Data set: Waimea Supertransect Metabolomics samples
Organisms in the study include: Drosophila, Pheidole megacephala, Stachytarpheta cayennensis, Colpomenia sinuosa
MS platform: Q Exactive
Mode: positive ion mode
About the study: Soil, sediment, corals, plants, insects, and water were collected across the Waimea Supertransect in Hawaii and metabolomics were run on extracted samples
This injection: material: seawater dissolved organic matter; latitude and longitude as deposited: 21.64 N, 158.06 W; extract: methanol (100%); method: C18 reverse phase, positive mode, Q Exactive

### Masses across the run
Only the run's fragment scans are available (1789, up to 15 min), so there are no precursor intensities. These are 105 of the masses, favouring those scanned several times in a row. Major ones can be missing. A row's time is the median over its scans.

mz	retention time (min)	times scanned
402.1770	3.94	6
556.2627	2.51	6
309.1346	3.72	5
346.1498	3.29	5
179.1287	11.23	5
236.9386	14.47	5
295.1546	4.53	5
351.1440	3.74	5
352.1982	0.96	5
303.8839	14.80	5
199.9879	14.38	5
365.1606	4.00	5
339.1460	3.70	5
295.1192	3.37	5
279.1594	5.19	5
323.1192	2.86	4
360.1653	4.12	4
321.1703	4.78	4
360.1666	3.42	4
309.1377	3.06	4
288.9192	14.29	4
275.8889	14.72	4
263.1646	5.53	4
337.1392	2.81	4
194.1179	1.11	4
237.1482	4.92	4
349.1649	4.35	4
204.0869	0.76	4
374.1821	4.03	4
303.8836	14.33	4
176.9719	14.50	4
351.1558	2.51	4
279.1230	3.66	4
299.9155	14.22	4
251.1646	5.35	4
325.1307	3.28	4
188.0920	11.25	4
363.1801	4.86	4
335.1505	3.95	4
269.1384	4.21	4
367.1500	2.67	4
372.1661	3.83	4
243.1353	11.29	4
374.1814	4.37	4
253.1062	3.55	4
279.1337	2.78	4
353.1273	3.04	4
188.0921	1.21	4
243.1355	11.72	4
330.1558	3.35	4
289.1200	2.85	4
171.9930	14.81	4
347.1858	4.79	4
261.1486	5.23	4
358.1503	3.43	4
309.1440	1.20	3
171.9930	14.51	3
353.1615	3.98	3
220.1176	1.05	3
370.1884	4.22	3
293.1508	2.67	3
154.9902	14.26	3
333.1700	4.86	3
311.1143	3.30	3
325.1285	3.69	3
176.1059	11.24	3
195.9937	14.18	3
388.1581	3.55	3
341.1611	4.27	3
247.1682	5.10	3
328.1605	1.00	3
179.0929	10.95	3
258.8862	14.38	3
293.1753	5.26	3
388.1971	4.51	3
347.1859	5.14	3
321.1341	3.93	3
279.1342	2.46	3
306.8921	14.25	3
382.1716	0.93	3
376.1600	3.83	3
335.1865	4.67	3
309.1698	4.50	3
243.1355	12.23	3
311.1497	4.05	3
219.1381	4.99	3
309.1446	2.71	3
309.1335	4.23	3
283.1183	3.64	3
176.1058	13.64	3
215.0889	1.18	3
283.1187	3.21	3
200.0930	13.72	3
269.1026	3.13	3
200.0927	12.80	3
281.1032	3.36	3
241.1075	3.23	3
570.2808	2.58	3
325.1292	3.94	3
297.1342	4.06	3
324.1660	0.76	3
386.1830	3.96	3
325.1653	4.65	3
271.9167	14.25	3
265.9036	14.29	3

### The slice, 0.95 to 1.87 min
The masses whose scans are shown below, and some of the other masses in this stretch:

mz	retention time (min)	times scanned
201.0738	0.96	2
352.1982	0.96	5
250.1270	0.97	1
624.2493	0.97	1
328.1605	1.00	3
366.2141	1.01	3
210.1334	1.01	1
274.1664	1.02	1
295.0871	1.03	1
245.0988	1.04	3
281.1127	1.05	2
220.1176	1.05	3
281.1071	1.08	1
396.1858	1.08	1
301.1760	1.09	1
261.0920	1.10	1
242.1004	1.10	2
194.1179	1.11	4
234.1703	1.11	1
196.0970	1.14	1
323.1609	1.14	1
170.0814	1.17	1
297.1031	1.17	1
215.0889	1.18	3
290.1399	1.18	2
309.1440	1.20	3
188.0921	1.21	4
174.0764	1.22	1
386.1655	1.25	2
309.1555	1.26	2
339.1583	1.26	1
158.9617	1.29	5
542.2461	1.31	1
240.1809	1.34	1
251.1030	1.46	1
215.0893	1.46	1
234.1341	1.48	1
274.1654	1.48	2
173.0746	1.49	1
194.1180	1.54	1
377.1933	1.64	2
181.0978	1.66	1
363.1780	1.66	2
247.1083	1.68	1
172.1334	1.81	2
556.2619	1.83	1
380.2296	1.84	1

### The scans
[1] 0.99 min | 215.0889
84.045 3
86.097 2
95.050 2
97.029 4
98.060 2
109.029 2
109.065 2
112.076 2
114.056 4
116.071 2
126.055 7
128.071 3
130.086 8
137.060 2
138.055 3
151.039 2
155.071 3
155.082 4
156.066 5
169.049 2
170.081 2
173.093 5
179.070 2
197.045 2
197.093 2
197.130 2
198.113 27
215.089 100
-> Ion formula probably C8H16NaO5+. This ion alone may not settle the call.

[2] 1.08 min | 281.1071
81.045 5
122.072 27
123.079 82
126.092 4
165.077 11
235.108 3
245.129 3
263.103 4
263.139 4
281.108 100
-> [M+H]+ of C12H16N4O2S; best candidate, uncertain: Cc1ncc(Cn2c(C)c(CCO)sc2=O)c(N)n1. Confidence 0.65.
Candidates for C12H16N4O2S [M+H]+, with the chance of each: Cc1ncc(Cn2c(C)c(CCO)sc2=O)c(N)n1: 65%; other: 35%
Assigned peaks: m/z 281.108 C12H17N4O2S+ (precursor); m/z 165.077 C7H9N4O+; m/z 126.092 C7H12NO+; m/z 123.079 C6H9N3+•; m/z 122.072 C6H8N3+; m/z 81.045 C4H5N2+

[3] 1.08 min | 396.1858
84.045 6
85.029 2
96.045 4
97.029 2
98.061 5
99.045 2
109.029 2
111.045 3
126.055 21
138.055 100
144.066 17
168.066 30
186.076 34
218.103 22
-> Tentatively COC1OC(C)C(OC2OC(CO)C(O)C(OC)C2NC(C)=O)C(O)C1O or a related isomer (C16H29NO10, [M+H]+). Confidence 0.50.
Assigned peaks: m/z 218.103 C9H16NO5+; m/z 186.076 C8H12NO4+; m/z 168.066 C8H10NO3+; m/z 144.066 C6H10NO3+; m/z 138.055 C7H8NO2+; m/z 126.055 C6H8NO2+; m/z 98.061 C5H8NO+; m/z 96.045 C5H6NO+; m/z 84.045 C4H6NO+

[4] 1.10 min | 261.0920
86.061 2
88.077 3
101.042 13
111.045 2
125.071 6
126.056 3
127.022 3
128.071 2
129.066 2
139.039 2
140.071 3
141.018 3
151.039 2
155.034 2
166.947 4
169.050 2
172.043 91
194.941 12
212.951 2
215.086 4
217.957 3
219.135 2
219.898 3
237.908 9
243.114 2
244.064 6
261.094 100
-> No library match. Candidate ion formulas, none certain: C10H17N2O4S+ 0.59. The first would be C10H16N2O4S as [M+H]+. If C10H17N2O4S+: fragments: 244.064 C10H14NO4S+, 172.043 C7H10NO2S+, 125.071 C6H9N2O+, 101.042 C5H9S+.

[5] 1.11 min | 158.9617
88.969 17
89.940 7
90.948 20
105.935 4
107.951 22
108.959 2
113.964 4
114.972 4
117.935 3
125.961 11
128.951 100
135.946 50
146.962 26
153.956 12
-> Likely salt cluster ion. Confidence 0.80.

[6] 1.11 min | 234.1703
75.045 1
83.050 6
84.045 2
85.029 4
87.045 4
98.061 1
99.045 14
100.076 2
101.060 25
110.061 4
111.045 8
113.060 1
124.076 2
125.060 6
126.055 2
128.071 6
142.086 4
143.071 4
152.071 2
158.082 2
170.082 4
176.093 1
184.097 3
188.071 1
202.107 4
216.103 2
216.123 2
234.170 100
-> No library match. Candidate ion formulas, none certain: C11H24NO4+ 0.34. Small ions: 87.045 C4H7O2+, 75.045 C3H7O2+.

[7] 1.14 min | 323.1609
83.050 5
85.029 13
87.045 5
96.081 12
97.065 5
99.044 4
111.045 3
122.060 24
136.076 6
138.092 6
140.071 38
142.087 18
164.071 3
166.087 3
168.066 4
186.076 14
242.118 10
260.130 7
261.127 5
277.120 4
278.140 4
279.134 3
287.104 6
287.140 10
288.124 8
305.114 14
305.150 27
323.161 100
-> Ion formula probably C16H23N2O5+. Confidence 0.61.
Assigned peaks: m/z 323.161 C16H23N2O5+ (precursor); m/z 305.150 C16H21N2O4+; m/z 288.124 C16H18NO4+; m/z 287.140 C16H19N2O3+; m/z 279.134 C14H19N2O4+; m/z 278.140 C15H20NO4+; m/z 277.120 C14H17N2O4+; m/z 261.127 C14H17N2O3+; m/z 260.130 C15H18NO3+; m/z 242.118 C15H16NO2+; m/z 186.076 C8H12NO4+; m/z 168.066 C8H10NO3+; m/z 166.087 C9H12NO2+; m/z 164.071 C9H10NO2+; m/z 142.087 C7H12NO2+; m/z 140.071 C7H10NO2+; m/z 138.092 C8H12NO+; m/z 136.076 C8H10NO+; m/z 122.060 C7H8NO+; m/z 111.045 C6H7O2+; m/z 99.044 C5H7O2+; m/z 97.065 C6H9O+; m/z 96.081 C6H10N+; m/z 87.045 C4H7O2+; m/z 85.029 C4H5O2+; m/z 83.050 C5H7O+

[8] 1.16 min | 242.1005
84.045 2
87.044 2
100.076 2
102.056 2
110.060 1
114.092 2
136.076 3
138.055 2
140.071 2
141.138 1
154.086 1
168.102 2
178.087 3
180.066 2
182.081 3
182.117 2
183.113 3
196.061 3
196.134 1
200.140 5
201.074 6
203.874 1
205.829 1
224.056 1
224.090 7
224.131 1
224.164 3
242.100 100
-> Ion formula probably C9H17NNaO5+. Confidence 0.57.
Assigned peaks: m/z 242.100 C9H17NNaO5+ (precursor); m/z 224.090 C9H15NNaO4+; m/z 201.074 C7H14NaO5+; m/z 182.081 C7H13NNaO3+; m/z 168.102 C9H14NO2+; m/z 154.086 C8H12NO2+; m/z 140.071 C7H10NO2+; m/z 138.055 C7H8NO2+; m/z 136.076 C8H10NO+; m/z 114.092 C6H12NO+; m/z 110.060 C6H8NO+; m/z 102.056 C4H8NO2+; m/z 100.076 C5H10NO+; m/z 87.044 C4H7O2+; m/z 84.045 C4H6NO+

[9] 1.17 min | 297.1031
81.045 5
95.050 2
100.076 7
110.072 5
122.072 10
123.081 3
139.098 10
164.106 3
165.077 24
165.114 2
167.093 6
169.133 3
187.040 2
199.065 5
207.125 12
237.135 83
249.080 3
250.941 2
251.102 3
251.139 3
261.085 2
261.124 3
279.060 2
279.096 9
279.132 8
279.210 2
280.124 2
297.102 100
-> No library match. Candidate ion formulas, none certain: C12H17N4O3S+ 0.11. Small ions: 81.045 C4H5N2+.

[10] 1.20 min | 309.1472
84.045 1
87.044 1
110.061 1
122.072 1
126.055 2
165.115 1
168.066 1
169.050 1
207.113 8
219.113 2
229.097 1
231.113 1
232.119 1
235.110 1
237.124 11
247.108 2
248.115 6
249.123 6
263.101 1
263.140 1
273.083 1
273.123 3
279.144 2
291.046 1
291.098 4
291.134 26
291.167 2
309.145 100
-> Ion formula probably C15H21N2O5+. Confidence 0.72.
Assigned peaks: m/z 309.145 C15H21N2O5+ (precursor); m/z 291.134 C15H19N2O4+; m/z 273.123 C15H17N2O3+; m/z 263.140 C14H19N2O3+; m/z 249.123 C13H17N2O3+; m/z 248.115 C13H16N2O3+•; m/z 247.108 C13H15N2O3+; m/z 237.124 C12H17N2O3+; m/z 229.097 C13H13N2O2+; m/z 219.113 C12H15N2O2+; m/z 207.113 C11H15N2O2+; m/z 126.055 C6H8NO2+; m/z 87.044 C4H7O2+; m/z 84.045 C4H6NO+

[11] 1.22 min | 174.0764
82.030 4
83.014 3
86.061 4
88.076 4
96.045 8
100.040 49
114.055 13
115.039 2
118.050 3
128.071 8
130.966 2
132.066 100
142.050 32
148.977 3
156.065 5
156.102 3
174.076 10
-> C7H12NO4+; most likely C7H11NO4 as [M+H]+. No structure assigned. Confidence 0.90.
Assigned peaks: m/z 174.076 C7H12NO4+ (precursor); m/z 156.065 C7H10NO3+; m/z 142.050 C6H8NO3+; m/z 132.066 C5H10NO3+; m/z 128.071 C6H10NO2+; m/z 114.055 C5H8NO2+; m/z 100.040 C4H6NO2+; m/z 96.045 C5H6NO+; m/z 82.030 C4H4NO+

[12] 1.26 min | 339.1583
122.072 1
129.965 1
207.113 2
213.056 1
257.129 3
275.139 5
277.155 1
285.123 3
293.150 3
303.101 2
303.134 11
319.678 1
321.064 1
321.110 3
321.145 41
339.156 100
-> C16H23N2O6+; most likely C16H22N2O6 as [M+H]+. No structure assigned. Confidence 0.71.
Assigned peaks: m/z 339.156 C16H23N2O6+ (precursor); m/z 321.145 C16H21N2O5+; m/z 303.134 C16H19N2O4+; m/z 293.150 C15H21N2O4+; m/z 285.123 C16H17N2O3+; m/z 275.139 C15H19N2O3+; m/z 257.129 C15H17N2O2+; m/z 207.113 C11H15N2O2+

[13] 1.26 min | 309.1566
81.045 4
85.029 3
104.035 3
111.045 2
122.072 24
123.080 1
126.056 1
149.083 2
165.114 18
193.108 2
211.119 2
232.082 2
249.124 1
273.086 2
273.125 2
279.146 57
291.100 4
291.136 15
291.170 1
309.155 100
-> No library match. Candidate ion formulas, none certain: C14H21N4O4+ 0.10. Precursor loses CH2O to 279.146. Small ions: 104.035 C3H6NO3+, 85.029 C4H5O2+, 81.045 C4H5N2+.

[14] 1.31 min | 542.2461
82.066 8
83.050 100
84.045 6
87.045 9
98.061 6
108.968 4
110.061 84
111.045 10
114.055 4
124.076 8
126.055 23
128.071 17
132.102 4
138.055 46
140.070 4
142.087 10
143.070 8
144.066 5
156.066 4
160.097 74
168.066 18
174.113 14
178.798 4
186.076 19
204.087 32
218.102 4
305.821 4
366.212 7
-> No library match. Candidate ion formulas, none certain: C22H40NO14+ 0.20; C26H40NO9S+ 0.17. Small ions: 87.045 C4H7O2+, 84.045 C4H6NO+, 82.066 C5H8N+.

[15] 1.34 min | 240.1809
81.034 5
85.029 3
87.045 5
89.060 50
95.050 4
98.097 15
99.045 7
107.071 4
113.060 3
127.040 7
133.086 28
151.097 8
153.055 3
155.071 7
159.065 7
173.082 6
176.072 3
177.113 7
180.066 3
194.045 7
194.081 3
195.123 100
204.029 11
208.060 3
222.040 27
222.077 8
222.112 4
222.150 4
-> C10H26NO5+; most likely C10H22O5 as [M+NH4]+. No structure assigned. Confidence 0.89.
Candidates for C10H22O5 [M+NH4]+, with the chance of each: 3,6,9,12-Tetraoxatetradecan-1-ol, CCOCCOCCOCCOCCO: 43%; other: 57%
Assigned peaks: m/z 195.123 C8H19O5+; m/z 177.113 C8H17O4+; m/z 151.097 C6H15O4+; m/z 107.071 C4H11O3+; m/z 99.045 C5H7O2+; m/z 89.060 C4H9O2+; m/z 87.045 C4H7O2+; m/z 81.034 C5H5O+

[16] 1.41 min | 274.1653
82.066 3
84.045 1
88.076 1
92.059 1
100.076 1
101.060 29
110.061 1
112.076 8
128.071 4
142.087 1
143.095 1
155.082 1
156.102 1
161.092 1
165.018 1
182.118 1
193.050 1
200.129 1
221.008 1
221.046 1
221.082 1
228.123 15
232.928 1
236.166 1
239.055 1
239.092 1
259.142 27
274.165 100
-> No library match. Candidate ion formulas, none certain: C13H24NO5+ 0.59. The first would be C13H23NO5 as [M+H]+. If C13H24NO5+: fragment formulas: 228.123 C11H18NO4+, 200.129 C10H18NO3+, 128.071 C6H10NO2+, 112.076 C6H10NO+, 101.060 C5H9O2+, 82.066 C5H8N+. Precursor loses C2H6O to 228.123.

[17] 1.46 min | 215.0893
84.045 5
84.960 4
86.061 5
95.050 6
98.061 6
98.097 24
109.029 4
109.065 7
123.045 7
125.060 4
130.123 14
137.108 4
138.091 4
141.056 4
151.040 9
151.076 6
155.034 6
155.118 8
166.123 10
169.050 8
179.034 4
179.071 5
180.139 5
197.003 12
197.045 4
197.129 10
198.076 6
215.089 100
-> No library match. Formula: undetermined. Small ions: 86.061 C4H8NO+, 84.045 C4H6NO+. Commonly read as 84.045 (glutamate or glutamine fragment), though other structures fit.

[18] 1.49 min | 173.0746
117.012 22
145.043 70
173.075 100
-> C7H13N2OS+; most likely C7H12N2OS as [M+H]+. No structure assigned. Confidence 0.85.
Assigned peaks: m/z 173.075 C7H13N2OS+ (precursor); m/z 145.043 C5H9N2OS+; m/z 117.012 C3H5N2OS+

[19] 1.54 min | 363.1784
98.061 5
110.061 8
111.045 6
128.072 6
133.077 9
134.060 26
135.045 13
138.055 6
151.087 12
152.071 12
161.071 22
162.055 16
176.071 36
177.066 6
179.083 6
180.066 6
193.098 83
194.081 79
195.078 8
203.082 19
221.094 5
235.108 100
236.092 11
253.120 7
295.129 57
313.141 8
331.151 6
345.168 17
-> C15H27N2O8+; most likely C15H26N2O8 as [M+H]+. No structure assigned. Confidence 0.86.
Candidates for C15H26N2O8 [M+H]+, with the chance of each: COC(=O)C1(OC)CC(O)C(NC(C)=O)C(C(NC(C)=O)C(C)O)O1 (in silico): 13%; other: 87%
Assigned peaks: m/z 345.168 C15H25N2O7+; m/z 331.151 C14H23N2O7+; m/z 313.141 C14H21N2O6+; m/z 295.129 C14H19N2O5+; m/z 253.120 C12H17N2O4+; m/z 236.092 C12H14NO4+; m/z 235.108 C12H15N2O3+; m/z 195.078 C9H11N2O3+; m/z 194.081 C10H12NO3+; m/z 193.098 C10H13N2O2+; m/z 180.066 C9H10NO3+; m/z 179.083 C9H11N2O2+; m/z 177.066 C9H9N2O2+; m/z 176.071 C10H10NO2+; m/z 162.055 C9H8NO2+; m/z 161.071 C9H9N2O+; m/z 152.071 C8H10NO2+; m/z 151.087 C8H11N2O+; m/z 138.055 C7H8NO2+; m/z 135.045 C8H7O2+; m/z 134.060 C8H8NO+; m/z 133.077 C8H9N2+; m/z 128.072 C6H10NO2+; m/z 111.045 C6H7O2+; m/z 110.061 C6H8NO+; m/z 98.061 C5H8NO+

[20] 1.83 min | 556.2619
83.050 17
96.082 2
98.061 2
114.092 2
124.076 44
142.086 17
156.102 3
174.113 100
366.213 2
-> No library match. Candidate ion formulas, none certain: C23H42NO14+ 0.25.

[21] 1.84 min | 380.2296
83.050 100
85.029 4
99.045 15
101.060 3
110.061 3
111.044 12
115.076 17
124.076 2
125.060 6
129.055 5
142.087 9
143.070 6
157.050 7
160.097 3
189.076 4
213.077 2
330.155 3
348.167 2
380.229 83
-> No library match. Candidate ion formulas, none certain: C17H34NO8+ 0.41.

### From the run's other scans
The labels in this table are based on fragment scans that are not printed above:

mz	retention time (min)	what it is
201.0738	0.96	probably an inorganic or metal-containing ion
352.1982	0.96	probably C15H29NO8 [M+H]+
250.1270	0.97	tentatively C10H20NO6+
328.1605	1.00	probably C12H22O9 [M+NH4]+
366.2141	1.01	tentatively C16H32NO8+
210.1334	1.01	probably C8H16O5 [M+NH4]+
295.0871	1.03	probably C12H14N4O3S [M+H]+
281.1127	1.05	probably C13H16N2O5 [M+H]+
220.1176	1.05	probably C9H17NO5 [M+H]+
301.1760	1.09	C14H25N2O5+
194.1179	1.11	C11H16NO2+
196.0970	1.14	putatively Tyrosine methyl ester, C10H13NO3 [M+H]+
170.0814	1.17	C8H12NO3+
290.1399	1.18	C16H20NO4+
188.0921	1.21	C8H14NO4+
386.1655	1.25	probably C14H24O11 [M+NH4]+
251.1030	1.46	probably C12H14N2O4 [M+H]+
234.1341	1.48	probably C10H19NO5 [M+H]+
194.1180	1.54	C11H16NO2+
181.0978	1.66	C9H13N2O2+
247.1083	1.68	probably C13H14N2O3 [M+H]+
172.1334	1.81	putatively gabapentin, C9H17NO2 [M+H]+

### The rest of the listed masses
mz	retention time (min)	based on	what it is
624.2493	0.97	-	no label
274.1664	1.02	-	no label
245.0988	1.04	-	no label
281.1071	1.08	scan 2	tentatively Cc1ncc(Cn2c(C)c(CCO)sc2=O)c(N)n1, C12H16N4O2S [M+H]+
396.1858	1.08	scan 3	tentatively COC1OC(C)C(OC2OC(CO)C(O)C(OC)C2NC(C)=O)C(O)C1O or an isomer, C16H29NO10 [M+H]+
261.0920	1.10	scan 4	no label
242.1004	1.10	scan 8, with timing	probably [M+Na]+ of the molecule that gives 220.1176 (C9H17NO5)
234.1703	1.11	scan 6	no label
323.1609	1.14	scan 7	tentatively C16H23N2O5+
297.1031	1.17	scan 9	no label
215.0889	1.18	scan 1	tentatively C8H16NaO5+
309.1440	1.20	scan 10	tentatively C15H21N2O5+
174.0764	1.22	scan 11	probably C7H11NO4 [M+H]+
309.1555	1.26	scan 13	no label
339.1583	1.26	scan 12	probably C16H22N2O6 [M+H]+
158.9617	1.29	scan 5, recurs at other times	probably a salt cluster ion (perhaps background, or a peak's tail)
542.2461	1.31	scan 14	no label
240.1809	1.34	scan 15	probably C10H22O5 [M+NH4]+
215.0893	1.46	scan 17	no label
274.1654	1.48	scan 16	no label
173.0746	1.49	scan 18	probably C7H12N2OS [M+H]+
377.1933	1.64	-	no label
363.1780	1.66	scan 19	probably C15H26N2O8 [M+H]+
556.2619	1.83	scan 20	no label
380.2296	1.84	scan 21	no label

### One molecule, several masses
- At 1.05 min, 2 masses probably come from one molecule, C9H17NO5: 220.1176 [M+H]+ and 242.1004 [M+Na]+.